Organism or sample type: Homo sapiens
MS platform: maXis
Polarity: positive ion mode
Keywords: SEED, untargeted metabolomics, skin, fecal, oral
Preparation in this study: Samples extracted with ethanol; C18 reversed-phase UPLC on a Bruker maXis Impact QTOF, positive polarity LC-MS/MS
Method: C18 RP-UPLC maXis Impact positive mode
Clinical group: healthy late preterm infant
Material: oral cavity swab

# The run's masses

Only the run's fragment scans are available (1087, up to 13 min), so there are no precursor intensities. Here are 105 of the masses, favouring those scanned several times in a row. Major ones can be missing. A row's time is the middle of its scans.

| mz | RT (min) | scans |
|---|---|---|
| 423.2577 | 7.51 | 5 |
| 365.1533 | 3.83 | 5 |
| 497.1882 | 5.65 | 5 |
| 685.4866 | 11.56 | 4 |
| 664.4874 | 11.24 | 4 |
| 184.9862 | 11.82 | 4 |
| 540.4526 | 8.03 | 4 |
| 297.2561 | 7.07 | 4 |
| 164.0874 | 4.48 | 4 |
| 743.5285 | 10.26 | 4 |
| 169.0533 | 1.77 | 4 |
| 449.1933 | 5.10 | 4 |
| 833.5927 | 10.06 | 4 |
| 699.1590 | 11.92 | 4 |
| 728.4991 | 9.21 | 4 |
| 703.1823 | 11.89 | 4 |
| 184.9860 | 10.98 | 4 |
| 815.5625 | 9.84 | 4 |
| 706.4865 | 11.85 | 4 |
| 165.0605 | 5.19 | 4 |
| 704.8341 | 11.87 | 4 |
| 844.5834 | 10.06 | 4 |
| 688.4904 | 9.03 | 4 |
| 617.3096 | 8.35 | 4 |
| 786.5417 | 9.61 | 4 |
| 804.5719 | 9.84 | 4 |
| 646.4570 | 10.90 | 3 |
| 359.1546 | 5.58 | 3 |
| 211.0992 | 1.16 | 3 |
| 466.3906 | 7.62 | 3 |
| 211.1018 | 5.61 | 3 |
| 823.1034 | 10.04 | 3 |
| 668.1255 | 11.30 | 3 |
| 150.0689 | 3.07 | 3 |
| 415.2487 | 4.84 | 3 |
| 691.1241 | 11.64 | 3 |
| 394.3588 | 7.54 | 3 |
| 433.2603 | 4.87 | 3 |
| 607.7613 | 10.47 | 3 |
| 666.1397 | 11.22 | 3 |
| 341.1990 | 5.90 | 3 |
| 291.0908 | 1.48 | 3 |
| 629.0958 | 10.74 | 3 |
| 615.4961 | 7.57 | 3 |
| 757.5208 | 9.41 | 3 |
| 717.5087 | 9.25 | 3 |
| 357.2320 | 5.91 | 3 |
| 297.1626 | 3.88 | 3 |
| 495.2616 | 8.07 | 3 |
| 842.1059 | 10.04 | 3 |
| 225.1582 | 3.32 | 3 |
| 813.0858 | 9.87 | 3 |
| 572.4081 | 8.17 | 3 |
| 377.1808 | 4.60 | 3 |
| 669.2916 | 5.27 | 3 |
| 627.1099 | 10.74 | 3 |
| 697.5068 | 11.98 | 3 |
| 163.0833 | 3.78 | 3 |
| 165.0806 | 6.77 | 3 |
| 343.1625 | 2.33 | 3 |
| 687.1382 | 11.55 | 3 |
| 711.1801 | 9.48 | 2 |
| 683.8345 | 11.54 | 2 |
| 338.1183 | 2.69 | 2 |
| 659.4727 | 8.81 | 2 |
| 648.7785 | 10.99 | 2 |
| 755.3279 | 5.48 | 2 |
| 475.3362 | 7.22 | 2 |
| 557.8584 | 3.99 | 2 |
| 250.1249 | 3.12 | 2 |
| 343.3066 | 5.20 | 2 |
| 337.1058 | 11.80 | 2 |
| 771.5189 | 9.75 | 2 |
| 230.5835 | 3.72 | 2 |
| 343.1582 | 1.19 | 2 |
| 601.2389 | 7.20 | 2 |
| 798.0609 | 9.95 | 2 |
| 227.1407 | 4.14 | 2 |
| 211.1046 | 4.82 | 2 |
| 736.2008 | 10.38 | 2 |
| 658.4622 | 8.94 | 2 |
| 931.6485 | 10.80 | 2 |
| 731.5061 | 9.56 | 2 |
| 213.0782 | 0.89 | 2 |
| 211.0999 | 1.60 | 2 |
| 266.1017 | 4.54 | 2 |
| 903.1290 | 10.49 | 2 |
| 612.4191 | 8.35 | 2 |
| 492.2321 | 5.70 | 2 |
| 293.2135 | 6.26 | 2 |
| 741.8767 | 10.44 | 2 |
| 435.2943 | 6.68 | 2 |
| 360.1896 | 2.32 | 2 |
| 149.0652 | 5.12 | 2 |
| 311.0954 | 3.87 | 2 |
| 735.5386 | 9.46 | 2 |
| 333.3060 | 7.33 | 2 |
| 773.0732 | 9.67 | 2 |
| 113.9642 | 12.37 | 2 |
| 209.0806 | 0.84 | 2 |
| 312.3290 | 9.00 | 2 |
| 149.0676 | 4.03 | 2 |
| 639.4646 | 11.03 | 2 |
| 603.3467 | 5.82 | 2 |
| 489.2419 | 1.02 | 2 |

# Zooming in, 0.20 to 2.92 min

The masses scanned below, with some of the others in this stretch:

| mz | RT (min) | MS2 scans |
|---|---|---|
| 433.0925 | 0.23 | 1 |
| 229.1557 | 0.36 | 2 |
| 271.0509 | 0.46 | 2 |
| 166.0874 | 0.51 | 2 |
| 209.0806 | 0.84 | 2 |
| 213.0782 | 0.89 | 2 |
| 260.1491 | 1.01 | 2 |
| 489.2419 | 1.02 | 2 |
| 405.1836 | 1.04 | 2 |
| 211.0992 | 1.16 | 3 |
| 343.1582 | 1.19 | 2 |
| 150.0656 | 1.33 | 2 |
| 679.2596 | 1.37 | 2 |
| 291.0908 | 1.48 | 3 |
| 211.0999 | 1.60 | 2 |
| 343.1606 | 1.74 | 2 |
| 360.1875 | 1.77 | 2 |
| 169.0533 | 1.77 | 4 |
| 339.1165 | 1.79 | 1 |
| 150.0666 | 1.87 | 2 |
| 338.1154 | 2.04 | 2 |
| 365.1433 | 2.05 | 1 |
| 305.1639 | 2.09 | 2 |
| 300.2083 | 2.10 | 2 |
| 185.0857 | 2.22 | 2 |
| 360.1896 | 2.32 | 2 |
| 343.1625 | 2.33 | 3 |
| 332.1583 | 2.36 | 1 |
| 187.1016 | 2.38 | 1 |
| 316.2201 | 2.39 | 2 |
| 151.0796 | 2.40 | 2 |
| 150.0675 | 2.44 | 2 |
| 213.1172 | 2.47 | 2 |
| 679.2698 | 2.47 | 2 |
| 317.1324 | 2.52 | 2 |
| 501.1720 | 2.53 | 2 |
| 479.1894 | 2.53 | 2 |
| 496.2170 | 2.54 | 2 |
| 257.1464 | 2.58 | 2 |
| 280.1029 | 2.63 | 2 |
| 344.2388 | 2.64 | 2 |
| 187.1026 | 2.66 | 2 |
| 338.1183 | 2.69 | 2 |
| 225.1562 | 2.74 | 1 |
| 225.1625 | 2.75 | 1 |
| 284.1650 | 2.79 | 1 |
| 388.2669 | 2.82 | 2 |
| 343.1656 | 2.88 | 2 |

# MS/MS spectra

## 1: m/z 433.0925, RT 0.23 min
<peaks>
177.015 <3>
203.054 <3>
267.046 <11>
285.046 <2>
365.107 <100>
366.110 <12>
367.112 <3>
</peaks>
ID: Tentative formulas, best first: C19H22NaO8S+, score 0.37.

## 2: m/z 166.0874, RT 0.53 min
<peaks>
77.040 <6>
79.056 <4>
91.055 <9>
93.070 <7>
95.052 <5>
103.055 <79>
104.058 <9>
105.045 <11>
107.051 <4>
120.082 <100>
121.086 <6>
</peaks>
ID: [M+H]+, C9H11NO2, NC(Cc1ccccc1)C(=O)O, Phenylalanine [level 2].
Annotated peaks:
- 120.082: C8H10N+ phenylalanine immonium
- 103.055: C8H7+ (loss of CH5NO2)
- 93.070: C7H9+ from *Cc1ccccc1
- 91.055: C7H7+ benzyl/tropylium
- 79.056: C6H7+ from *c1ccccc1

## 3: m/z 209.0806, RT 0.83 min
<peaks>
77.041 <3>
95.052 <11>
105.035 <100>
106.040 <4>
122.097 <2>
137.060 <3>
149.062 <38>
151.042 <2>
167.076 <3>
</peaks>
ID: C11H13O4+; most likely C11H12O4 as [M+H]+. No structure assigned.
Annotated peaks:
- 149.062: C9H9O2+ (loss of C2H4O2)
- 105.035: C7H5O+ (loss of C4H8O3)

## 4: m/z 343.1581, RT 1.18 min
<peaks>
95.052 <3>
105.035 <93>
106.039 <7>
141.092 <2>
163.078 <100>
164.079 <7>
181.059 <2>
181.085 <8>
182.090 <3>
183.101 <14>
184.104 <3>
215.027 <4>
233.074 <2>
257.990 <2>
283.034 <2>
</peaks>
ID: Ion formula C20H23O5+; adduct and structure open. This scan alone may not settle the call.
Annotated peaks:
- 183.101: C10H15O3+ (loss of C10H8O2)
- 181.085: C10H13O3+ (loss of C10H10O2)
- 105.035: C7H5O+

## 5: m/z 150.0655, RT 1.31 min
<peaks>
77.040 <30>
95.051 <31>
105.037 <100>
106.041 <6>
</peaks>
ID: Ion formula probably C7H8N3O+. This scan alone may not settle the call. Some main peaks are unassigned, so the spectrum may be mixed.

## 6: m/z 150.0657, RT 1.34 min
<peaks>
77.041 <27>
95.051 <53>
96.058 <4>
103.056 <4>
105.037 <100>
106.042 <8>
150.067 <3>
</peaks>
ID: C7H8N3O+; most likely C7H7N3O as [M+H]+. No structure assigned. Some main peaks are unassigned, so the spectrum may be mixed.

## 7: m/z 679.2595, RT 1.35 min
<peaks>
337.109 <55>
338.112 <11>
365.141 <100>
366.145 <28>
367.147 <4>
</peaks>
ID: Tentative formulas, best first: C33H43O15+, score 0.45.

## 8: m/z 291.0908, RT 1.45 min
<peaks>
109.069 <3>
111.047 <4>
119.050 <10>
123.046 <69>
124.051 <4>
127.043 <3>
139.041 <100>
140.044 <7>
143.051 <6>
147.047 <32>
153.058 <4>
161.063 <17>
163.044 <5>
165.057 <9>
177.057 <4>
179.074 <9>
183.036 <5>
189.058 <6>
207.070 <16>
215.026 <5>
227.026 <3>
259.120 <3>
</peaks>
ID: Tentative formulas, best first: C13H15N4O2S+, score 0.32.

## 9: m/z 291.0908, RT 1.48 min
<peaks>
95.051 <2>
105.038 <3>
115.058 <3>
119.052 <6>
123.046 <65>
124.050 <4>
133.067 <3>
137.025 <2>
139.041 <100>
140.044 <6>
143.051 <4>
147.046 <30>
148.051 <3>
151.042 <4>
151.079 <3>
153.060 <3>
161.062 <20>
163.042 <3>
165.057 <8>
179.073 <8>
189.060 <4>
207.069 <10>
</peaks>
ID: Tentative formulas, best first: C13H15N4O2S+, score 0.32.

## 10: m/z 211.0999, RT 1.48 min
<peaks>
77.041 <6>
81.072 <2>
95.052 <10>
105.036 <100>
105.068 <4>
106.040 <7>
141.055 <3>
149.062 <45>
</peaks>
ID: Tentative formulas, best first: C8H19O4S+, score 0.22.

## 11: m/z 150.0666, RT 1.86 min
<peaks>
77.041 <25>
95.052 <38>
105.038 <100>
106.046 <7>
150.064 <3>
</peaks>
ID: C7H8N3O+; most likely C7H7N3O as [M+H]+. No structure assigned. Some main peaks are unassigned, so the spectrum may be mixed.

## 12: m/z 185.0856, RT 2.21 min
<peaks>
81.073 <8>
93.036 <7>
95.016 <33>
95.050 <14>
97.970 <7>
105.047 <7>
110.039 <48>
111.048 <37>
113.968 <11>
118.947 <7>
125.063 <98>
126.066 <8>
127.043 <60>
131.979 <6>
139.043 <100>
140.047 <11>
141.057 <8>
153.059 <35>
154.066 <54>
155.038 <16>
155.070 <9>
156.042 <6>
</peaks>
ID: Mass differences fit CH4O to 153.059, C2H6O to 139.043, C2H4O2 to 125.063.

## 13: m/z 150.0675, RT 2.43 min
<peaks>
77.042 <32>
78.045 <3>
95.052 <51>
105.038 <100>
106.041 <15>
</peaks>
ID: C7H8N3O+; most likely C7H7N3O as [M+H]+. No structure assigned. Some main peaks are unassigned, so the spectrum may be mixed.

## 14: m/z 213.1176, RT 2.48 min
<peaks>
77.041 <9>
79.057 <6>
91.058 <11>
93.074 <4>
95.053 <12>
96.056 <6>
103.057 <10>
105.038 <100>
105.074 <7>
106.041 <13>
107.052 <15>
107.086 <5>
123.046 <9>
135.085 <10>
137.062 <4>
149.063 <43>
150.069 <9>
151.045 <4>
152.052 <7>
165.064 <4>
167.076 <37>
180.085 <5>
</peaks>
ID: Mass differences fit C2H6O to 167.076. Low-mass fragments fit 107.086 C8H11+.

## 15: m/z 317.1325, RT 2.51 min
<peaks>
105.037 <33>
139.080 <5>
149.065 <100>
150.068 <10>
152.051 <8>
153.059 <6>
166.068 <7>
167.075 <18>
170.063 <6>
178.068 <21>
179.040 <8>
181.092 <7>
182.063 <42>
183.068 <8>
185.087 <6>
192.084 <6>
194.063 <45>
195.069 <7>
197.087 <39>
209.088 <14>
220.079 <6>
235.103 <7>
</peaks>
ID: Tentative formulas, best first: C17H21N2O2S+, score 0.48.

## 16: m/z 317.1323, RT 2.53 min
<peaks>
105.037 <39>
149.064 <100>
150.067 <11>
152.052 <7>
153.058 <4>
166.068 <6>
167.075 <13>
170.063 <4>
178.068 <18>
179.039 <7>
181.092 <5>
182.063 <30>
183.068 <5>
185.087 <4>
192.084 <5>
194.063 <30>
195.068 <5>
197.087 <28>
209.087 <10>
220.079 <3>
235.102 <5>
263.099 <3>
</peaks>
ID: Tentative formulas, best first: C17H21N2O2S+, score 0.43.

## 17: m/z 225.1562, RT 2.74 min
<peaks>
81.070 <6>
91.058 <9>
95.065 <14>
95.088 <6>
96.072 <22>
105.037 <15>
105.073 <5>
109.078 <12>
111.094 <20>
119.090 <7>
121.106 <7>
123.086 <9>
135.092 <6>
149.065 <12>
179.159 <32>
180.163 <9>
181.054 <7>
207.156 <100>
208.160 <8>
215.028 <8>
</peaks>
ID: Unassigned.

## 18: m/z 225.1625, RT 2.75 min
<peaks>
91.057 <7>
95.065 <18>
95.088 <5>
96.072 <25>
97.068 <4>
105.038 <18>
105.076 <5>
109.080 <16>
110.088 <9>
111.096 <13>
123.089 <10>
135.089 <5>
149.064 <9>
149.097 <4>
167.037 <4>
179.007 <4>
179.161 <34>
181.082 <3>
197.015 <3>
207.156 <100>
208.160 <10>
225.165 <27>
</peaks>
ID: Ion formula probably C12H21N2O2+. This scan alone may not settle the call. Some main peaks are unassigned, so the spectrum may be mixed.

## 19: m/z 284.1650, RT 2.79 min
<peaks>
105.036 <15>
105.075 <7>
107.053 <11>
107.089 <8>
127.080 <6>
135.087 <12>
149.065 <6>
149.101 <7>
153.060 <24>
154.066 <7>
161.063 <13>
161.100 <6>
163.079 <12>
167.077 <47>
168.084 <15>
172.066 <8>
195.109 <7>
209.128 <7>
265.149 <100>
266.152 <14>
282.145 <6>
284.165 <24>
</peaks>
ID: Tentative formulas, best first: C10H26N3O4S+, score 0.38; C15H26NO2S+, score 0.09.

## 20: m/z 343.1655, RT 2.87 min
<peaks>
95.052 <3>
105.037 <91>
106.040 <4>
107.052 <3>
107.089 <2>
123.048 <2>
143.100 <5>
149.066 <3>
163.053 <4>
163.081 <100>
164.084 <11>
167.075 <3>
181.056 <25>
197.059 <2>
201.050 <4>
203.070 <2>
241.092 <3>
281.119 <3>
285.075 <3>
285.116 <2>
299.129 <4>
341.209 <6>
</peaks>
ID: Ion formula probably C19H23N2O4+. This scan alone may not settle the call. Some main peaks are unassigned, so the spectrum may be mixed.

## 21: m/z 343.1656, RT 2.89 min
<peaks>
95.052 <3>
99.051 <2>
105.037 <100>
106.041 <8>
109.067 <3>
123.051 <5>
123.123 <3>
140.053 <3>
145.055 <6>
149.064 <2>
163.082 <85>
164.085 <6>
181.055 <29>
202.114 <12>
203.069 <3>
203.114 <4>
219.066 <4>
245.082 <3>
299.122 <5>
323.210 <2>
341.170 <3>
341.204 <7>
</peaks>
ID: Ion formula probably C19H23N2O4+. This scan alone may not settle the call. Some main peaks are unassigned, so the spectrum may be mixed.

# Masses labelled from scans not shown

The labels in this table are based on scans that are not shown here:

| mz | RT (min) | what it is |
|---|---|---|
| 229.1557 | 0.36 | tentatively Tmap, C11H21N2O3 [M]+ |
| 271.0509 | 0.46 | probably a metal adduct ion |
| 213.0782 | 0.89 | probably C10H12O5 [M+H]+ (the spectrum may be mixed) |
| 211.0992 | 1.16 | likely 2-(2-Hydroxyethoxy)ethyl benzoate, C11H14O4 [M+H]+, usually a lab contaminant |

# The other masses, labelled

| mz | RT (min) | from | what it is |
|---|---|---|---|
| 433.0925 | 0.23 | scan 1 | no label |
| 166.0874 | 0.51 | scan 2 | putatively Phenylalanine, C9H11NO2 [M+H]+ |
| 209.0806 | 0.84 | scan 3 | probably C11H12O4 [M+H]+ |
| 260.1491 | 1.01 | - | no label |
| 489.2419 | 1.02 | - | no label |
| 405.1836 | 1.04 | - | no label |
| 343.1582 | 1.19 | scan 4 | probably C20H23O5+ |
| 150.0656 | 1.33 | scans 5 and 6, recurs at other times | probably C7H7N3O [M+H]+ (the spectrum may be mixed) (perhaps background, or a peak's tail) |
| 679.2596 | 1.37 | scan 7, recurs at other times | no label (perhaps background, or a peak's tail) |
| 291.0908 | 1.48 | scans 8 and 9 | no label |
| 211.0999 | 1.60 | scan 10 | no label |
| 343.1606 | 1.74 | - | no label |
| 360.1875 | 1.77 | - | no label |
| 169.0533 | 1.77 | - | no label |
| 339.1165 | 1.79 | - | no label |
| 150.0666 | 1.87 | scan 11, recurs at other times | probably C7H7N3O [M+H]+ (the spectrum may be mixed) (perhaps background, or a peak's tail) |
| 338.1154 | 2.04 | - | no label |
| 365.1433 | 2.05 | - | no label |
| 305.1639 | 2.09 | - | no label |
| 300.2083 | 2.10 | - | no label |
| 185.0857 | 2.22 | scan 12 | no label |
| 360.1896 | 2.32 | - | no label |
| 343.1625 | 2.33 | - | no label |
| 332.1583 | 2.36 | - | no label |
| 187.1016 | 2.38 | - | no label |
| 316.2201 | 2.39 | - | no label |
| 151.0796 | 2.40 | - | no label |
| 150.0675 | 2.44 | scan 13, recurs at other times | probably C7H7N3O [M+H]+ (the spectrum may be mixed) (perhaps background, or a peak's tail) |
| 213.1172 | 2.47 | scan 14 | no label |
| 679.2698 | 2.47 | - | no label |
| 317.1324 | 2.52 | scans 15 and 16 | no label |
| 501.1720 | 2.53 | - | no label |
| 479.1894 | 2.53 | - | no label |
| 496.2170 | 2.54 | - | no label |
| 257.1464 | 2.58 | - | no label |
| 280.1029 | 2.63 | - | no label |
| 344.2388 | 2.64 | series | probably an ethoxylated polymer, in a series 44.026 Da apart in neutral mass |
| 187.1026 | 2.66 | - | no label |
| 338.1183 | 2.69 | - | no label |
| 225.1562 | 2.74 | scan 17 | no label |
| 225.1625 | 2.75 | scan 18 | tentatively C12H21N2O2+ (the spectrum may be mixed) |
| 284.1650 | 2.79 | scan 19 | no label |
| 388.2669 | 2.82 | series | probably an ethoxylated polymer, in a series 44.026 Da apart in neutral mass |
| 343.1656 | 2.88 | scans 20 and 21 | tentatively C19H23N2O4+ (the spectrum may be mixed) |